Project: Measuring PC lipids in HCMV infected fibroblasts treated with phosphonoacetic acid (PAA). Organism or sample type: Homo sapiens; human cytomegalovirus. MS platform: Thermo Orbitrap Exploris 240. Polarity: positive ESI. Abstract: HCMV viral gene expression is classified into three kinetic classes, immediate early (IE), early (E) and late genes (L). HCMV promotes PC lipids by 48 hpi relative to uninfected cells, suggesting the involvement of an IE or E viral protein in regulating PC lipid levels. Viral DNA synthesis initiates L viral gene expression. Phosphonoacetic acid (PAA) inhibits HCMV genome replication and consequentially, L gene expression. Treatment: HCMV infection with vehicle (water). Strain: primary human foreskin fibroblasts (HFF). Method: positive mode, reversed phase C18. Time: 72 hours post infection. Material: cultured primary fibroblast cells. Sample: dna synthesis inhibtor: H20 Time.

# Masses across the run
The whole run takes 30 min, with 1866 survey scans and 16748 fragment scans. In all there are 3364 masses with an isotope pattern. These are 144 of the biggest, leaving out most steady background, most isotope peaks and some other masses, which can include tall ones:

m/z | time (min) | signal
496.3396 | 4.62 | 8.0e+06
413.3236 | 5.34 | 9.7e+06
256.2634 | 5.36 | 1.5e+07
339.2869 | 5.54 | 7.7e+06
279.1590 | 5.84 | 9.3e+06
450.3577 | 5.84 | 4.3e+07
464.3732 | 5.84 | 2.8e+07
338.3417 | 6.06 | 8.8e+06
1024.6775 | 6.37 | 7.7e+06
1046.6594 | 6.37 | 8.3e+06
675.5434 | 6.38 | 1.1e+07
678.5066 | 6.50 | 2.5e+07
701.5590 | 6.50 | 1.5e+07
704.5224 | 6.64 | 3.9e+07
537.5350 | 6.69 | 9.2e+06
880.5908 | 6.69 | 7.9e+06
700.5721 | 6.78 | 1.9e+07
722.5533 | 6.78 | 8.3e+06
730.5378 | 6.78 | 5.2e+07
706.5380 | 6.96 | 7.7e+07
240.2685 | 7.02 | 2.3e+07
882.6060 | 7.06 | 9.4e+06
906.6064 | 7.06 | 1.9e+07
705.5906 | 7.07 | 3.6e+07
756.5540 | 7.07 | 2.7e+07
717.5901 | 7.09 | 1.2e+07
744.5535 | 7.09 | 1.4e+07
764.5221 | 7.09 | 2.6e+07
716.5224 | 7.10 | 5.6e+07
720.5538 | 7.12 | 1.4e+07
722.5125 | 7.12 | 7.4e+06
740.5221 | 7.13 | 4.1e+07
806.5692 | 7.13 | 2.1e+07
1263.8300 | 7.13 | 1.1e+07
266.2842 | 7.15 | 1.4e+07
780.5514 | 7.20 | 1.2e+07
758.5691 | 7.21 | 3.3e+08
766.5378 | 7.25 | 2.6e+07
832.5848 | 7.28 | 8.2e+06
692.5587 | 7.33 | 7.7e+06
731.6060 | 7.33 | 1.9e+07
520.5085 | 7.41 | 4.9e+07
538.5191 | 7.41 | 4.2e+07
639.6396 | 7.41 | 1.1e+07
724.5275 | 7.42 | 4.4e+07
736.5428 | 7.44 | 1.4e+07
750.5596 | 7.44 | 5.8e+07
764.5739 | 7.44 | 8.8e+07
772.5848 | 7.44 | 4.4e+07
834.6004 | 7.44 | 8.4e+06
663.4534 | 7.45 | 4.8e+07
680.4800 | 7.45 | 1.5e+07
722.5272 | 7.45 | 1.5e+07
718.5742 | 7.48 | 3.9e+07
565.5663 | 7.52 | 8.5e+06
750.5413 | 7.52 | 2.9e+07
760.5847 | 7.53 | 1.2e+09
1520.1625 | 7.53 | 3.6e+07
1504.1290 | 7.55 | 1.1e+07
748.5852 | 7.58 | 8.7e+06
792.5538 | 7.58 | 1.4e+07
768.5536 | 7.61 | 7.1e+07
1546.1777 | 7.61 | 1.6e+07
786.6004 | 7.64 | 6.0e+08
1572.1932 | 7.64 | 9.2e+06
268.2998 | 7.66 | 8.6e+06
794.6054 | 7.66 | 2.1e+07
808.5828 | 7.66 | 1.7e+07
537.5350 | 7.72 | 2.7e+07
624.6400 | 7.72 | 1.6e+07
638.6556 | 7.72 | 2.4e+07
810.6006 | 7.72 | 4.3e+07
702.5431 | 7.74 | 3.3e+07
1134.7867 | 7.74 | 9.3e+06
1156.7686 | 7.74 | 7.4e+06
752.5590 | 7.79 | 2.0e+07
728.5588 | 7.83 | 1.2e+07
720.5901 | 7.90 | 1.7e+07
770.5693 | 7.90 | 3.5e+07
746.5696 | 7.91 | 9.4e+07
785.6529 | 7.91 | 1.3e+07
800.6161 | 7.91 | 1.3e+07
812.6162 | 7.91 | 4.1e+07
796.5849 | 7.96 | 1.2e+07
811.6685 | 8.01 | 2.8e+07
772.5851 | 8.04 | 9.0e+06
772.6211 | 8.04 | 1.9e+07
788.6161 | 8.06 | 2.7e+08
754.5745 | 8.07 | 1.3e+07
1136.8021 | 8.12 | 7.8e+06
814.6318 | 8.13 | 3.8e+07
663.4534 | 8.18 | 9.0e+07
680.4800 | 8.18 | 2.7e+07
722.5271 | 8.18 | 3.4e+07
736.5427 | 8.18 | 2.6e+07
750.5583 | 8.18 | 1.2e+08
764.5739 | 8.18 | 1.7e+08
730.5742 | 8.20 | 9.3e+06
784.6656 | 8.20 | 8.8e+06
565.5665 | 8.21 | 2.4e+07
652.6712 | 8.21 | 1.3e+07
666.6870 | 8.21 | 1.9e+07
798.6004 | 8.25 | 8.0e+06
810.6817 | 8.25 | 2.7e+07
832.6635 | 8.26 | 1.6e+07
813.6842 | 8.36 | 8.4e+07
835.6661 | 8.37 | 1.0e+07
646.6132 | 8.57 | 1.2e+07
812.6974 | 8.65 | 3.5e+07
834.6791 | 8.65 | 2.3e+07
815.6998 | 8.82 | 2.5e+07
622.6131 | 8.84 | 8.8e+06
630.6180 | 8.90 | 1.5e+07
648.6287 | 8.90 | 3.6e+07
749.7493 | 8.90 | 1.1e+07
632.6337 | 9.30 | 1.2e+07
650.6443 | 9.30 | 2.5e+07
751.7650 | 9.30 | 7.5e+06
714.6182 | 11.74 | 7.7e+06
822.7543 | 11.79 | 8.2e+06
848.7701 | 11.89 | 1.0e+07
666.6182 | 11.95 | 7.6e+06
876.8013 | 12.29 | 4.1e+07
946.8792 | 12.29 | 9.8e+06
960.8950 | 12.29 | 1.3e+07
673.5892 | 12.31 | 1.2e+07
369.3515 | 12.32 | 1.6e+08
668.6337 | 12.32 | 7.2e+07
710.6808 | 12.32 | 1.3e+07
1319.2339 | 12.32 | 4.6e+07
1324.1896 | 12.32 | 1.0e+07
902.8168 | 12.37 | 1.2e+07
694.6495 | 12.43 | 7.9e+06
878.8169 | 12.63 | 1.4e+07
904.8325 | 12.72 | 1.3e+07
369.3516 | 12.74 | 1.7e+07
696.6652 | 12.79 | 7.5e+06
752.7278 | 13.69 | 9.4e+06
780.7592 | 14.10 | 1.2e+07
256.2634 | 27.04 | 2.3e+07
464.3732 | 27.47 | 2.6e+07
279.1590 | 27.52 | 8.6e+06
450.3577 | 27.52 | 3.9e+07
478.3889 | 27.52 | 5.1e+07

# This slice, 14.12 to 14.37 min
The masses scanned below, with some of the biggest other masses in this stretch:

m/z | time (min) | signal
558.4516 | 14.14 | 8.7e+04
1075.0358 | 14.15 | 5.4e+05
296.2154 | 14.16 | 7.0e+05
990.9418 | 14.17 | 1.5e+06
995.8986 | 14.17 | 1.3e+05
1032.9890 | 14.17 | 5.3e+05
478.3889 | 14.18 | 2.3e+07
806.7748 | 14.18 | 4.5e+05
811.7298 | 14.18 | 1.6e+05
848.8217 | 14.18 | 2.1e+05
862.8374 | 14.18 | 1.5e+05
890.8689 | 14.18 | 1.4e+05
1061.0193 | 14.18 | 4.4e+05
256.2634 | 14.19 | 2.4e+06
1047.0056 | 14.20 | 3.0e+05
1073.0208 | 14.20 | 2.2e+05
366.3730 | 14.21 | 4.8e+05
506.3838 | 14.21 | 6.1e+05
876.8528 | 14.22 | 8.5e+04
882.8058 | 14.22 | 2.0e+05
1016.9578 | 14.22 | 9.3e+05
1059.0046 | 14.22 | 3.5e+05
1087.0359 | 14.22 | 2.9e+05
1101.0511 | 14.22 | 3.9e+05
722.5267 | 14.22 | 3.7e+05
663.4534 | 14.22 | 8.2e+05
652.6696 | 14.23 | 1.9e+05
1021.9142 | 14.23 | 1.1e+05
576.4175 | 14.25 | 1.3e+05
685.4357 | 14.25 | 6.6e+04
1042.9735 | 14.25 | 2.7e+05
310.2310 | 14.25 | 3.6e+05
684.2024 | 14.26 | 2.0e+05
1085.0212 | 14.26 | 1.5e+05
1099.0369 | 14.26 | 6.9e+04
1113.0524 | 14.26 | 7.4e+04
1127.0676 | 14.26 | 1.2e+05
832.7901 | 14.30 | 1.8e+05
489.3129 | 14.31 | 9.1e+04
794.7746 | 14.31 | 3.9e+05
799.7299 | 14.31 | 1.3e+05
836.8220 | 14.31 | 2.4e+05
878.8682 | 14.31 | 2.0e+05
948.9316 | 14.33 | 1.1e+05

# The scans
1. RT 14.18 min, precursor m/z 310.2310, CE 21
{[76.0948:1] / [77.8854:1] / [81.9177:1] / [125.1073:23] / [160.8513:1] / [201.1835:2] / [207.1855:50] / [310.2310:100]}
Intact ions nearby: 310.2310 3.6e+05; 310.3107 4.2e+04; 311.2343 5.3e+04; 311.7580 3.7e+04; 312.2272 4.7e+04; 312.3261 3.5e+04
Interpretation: Ion formula probably C17H32N3S+. A better scan would help confirm this.
Peak assignments:
  125.1073 C7H13N2+
  207.1855 C13H23N2+
  310.2310 C17H32N3S+ precursor
Candidates for C17H31N3S [M+H]+, with the chance of each:
  0.10 N,N'-dicyclohexylthiomorpholine-4-carboximidamide, C1CCC(N=C(NC2CCCCC2)N2CCSCC2)CC1
  0.90 something else

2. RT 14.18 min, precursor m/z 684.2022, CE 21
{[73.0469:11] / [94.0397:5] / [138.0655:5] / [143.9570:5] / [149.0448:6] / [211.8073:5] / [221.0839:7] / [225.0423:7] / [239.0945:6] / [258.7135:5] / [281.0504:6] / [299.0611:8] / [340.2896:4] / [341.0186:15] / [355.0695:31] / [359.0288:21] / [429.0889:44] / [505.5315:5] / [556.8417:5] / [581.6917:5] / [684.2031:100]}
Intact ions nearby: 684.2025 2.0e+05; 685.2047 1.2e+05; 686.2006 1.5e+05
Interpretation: Not annotated.

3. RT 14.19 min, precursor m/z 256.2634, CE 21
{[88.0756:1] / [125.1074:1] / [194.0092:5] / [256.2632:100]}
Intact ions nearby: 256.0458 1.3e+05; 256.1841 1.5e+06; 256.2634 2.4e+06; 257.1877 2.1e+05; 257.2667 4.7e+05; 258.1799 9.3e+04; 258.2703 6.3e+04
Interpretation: Composition C16H34NO+; not identified further. May be an in-source fragment.

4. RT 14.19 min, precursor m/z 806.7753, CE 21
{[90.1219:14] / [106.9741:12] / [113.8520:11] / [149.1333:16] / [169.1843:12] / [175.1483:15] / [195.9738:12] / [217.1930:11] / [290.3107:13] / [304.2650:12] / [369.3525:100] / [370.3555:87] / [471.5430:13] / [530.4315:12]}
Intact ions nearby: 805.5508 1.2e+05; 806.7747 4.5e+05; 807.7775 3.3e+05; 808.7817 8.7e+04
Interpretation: Composition C55H100NO2+; not identified further. A better scan would help confirm this. Some main peaks are unassigned, so the spectrum may be mixed.

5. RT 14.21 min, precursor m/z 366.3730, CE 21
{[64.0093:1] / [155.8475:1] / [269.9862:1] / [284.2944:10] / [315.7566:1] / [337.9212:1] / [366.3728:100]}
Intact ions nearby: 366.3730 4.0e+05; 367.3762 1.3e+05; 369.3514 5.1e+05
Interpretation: Ion formula probably C24H48NO+.
Peak assignments:
  284.2944 C18H38NO+ (C6H10 lost)
  366.3728 C24H48NO+ precursor
Candidates for C24H47NO [M+H]+, with the chance of each:
  0.14 N-cyclohexyloctadecanamide, CCCCCCCCCCCCCCCCCC(=O)NC1CCCCC1
  0.86 something else

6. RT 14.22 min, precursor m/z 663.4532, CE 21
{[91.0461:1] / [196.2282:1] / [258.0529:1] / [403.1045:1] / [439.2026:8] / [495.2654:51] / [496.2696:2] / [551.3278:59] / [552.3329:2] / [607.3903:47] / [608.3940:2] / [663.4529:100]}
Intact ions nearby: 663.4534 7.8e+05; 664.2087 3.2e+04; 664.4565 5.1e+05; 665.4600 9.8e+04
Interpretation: Likely Tris(2,4-di-tert-butylphenyl)phosphate, CC(C)(C)c1ccc(OP(=O)(Oc2ccc(C(C)(C)C)cc2C(C)(C)C)Oc2ccc(C(C)(C)C)cc2C(C)(C)C)c(C(C)(C)C)c1 or a close isomer (C42H63O4P, [M+H]+). Class: Organic phosphoric acids and derivatives.
Peak assignments:
  439.2026 C26H32O4P+
  495.2654 C30H40O4P+
  551.3278 C34H48O4P+
  607.3903 C38H56O4P+ (C4H8 lost)
  663.4529 C42H64O4P+ precursor
Candidates for C42H63O4P [M+H]+, with the chance of each:
  0.40 Tris(2,4-di-tert-butylphenyl)phosphate, CC(C)(C)c1ccc(OP(=O)(Oc2ccc(C(C)(C)C)cc2C(C)(C)C)Oc2ccc(C(C)(C)C)cc2C(C)(C)C)c(C(C)(C)C)c1
  0.04 tris(3,5-ditert-butylphenyl) phosphate, CC(C)(C)c1cc(OP(=O)(Oc2cc(C(C)(C)C)cc(C(C)(C)C)c2)Oc2cc(C(C)(C)C)cc(C(C)(C)C)c2)cc(C(C)(C)C)c1
  0.56 something else

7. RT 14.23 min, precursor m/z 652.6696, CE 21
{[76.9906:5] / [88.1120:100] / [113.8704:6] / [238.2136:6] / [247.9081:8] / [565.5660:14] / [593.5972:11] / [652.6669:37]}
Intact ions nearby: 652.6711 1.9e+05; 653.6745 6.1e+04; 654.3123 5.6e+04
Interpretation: Ranked ion formulas (unconfirmed): C41H86N3O2+, score 0.10. Neutral losses: C3H9N to 593.5972.

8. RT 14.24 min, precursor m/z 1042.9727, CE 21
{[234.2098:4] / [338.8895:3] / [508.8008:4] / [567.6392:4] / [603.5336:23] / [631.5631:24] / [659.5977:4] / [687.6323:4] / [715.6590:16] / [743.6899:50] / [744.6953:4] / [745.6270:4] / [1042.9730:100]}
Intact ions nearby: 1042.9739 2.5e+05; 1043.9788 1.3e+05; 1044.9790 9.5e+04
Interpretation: Ion formula probably C67H128NO6+.
Peak assignments:
  603.5336 C39H71O4+
  659.5977 C43H79O4+
  715.6590 C47H87O4+
  743.6899 C49H91O4+
  1042.9730 C67H128NO6+ precursor

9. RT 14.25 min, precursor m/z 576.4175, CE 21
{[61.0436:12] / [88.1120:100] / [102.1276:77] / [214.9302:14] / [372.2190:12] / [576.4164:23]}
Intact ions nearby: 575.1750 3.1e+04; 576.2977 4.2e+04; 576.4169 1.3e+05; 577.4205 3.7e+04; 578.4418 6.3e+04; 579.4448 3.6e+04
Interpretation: Unknown.

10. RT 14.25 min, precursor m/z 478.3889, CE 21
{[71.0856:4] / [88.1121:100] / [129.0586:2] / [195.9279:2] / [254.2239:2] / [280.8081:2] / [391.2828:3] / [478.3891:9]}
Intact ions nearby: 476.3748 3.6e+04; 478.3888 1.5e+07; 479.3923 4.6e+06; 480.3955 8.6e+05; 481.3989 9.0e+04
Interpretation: Ion formula probably C29H52NO4+.
Peak assignments:
  71.0856 C5H11+
  88.1121 C5H14N+
  478.3891 C29H52NO4+ precursor

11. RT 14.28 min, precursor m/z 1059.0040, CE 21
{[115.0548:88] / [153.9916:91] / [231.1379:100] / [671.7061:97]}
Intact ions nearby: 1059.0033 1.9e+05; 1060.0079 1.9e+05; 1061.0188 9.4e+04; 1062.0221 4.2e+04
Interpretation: Ion formula probably C68H132NO6+.
Peak assignments:
  115.0548 C9H7+
  231.1379 C15H19O2+
  671.7061 C47H91O+

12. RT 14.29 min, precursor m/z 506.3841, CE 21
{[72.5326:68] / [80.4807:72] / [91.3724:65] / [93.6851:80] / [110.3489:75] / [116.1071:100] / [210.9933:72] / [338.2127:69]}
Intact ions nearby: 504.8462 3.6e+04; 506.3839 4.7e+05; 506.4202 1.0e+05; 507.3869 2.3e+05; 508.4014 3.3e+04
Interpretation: Composition C30H52NO5+; not identified further. A better scan would help confirm this. Some main peaks are unassigned, so the spectrum may be mixed.

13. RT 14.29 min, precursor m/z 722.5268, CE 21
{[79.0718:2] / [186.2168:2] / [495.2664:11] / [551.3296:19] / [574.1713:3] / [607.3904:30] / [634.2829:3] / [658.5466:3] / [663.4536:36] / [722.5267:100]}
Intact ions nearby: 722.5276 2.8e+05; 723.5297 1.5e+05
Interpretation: Ranked ion formulas (unconfirmed): C45H73NO4P+, score 0.35. Neutral losses: C3H9N to 663.4536.

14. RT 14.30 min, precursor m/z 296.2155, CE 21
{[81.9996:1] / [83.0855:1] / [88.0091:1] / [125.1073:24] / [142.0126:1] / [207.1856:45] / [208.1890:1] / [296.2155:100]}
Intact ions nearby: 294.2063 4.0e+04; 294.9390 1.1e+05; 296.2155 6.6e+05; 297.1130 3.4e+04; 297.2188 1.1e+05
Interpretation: Ranked ion formulas (unconfirmed): C16H30N3S+, score 0.81. If right, neutral C16H29N3S, [M+H]+. If C16H30N3S+: assigned product ions: 207.1856 C13H23N2+, 125.1073 C7H13N2+.

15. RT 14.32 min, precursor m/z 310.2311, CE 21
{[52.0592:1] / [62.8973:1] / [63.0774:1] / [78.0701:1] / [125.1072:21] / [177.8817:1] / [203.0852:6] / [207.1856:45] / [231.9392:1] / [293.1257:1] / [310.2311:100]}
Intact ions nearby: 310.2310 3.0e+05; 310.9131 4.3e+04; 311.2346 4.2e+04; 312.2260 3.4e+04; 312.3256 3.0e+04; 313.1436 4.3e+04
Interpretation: Ion formula probably C17H32N3S+. A better scan would help confirm this.
Peak assignments:
  125.1072 C7H13N2+
  207.1856 C13H23N2+
  310.2311 C17H32N3S+ precursor

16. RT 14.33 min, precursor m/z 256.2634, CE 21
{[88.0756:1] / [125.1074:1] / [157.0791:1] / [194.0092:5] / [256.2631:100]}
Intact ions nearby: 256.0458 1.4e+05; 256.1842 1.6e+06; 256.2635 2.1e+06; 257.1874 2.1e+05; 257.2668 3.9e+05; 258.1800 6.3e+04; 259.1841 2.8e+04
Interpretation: Composition C16H34NO+; not identified further. May be an in-source fragment.

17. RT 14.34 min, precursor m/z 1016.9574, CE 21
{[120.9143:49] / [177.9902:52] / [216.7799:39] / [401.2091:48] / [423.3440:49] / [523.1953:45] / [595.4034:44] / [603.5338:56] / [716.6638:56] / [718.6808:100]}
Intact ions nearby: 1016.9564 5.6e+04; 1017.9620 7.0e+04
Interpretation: Ion formula probably C65H126NO6+.

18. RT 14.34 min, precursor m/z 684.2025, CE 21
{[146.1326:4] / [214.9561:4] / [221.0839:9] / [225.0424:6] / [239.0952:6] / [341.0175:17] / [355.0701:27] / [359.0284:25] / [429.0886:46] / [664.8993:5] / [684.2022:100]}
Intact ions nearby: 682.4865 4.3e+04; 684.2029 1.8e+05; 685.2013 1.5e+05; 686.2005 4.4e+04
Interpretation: Likely siloxane background ion.

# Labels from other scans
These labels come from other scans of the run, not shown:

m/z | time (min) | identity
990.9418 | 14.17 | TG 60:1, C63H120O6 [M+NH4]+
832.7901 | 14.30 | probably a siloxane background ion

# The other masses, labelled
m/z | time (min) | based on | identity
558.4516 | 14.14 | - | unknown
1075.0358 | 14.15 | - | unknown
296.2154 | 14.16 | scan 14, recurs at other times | unknown (perhaps background, or a peak's tail)
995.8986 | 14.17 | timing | probably [M+Na]+ of the molecule that gives 990.9418 (TG 60:1)
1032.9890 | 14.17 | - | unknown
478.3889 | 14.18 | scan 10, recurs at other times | tentatively C29H52NO4+ (perhaps background, or a peak's tail)
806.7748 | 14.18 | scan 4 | probably C55H100NO2+ (the spectrum may be mixed)
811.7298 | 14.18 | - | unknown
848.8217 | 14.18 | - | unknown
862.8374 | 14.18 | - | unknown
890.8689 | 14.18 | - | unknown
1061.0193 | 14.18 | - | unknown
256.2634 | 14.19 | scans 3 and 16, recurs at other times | probably C16H34NO+ (perhaps background, or a peak's tail)
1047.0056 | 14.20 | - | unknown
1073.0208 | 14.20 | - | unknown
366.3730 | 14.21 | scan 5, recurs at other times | tentatively C24H48NO+ (perhaps background, or a peak's tail)
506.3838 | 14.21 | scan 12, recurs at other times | probably C30H52NO5+ (the spectrum may be mixed) (perhaps background, or a peak's tail)
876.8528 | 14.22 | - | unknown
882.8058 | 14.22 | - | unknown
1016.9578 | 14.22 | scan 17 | tentatively C65H126NO6+
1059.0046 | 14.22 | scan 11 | tentatively C68H132NO6+
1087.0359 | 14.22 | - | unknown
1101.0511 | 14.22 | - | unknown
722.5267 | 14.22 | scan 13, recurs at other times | unknown (perhaps background, or a peak's tail)
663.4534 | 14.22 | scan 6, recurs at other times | likely Tris(2,4-di-tert-butylphenyl)phosphate or an isomer, C42H63O4P [M+H]+, usually a lab contaminant (perhaps background, or a peak's tail)
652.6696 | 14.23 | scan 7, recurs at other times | unknown (perhaps background, or a peak's tail)
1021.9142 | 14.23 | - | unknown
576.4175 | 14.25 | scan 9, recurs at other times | unknown (perhaps background, or a peak's tail)
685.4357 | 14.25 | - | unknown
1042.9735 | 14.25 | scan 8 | tentatively C67H128NO6+
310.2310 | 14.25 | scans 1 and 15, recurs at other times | tentatively C17H32N3S+ (perhaps background, or a peak's tail)
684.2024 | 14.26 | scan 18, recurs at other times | probably a siloxane background ion (perhaps background, or a peak's tail)
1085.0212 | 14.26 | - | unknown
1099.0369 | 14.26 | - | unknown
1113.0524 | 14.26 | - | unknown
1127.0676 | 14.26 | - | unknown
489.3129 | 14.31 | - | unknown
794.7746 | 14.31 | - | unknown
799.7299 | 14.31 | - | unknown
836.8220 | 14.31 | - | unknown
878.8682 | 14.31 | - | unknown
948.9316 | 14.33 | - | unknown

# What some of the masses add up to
- At 14.17 min, 2 masses probably come from one molecule, TG 60:1 (C63H120O6): 990.9418 [M+NH4]+ and 995.8986 [M+Na]+.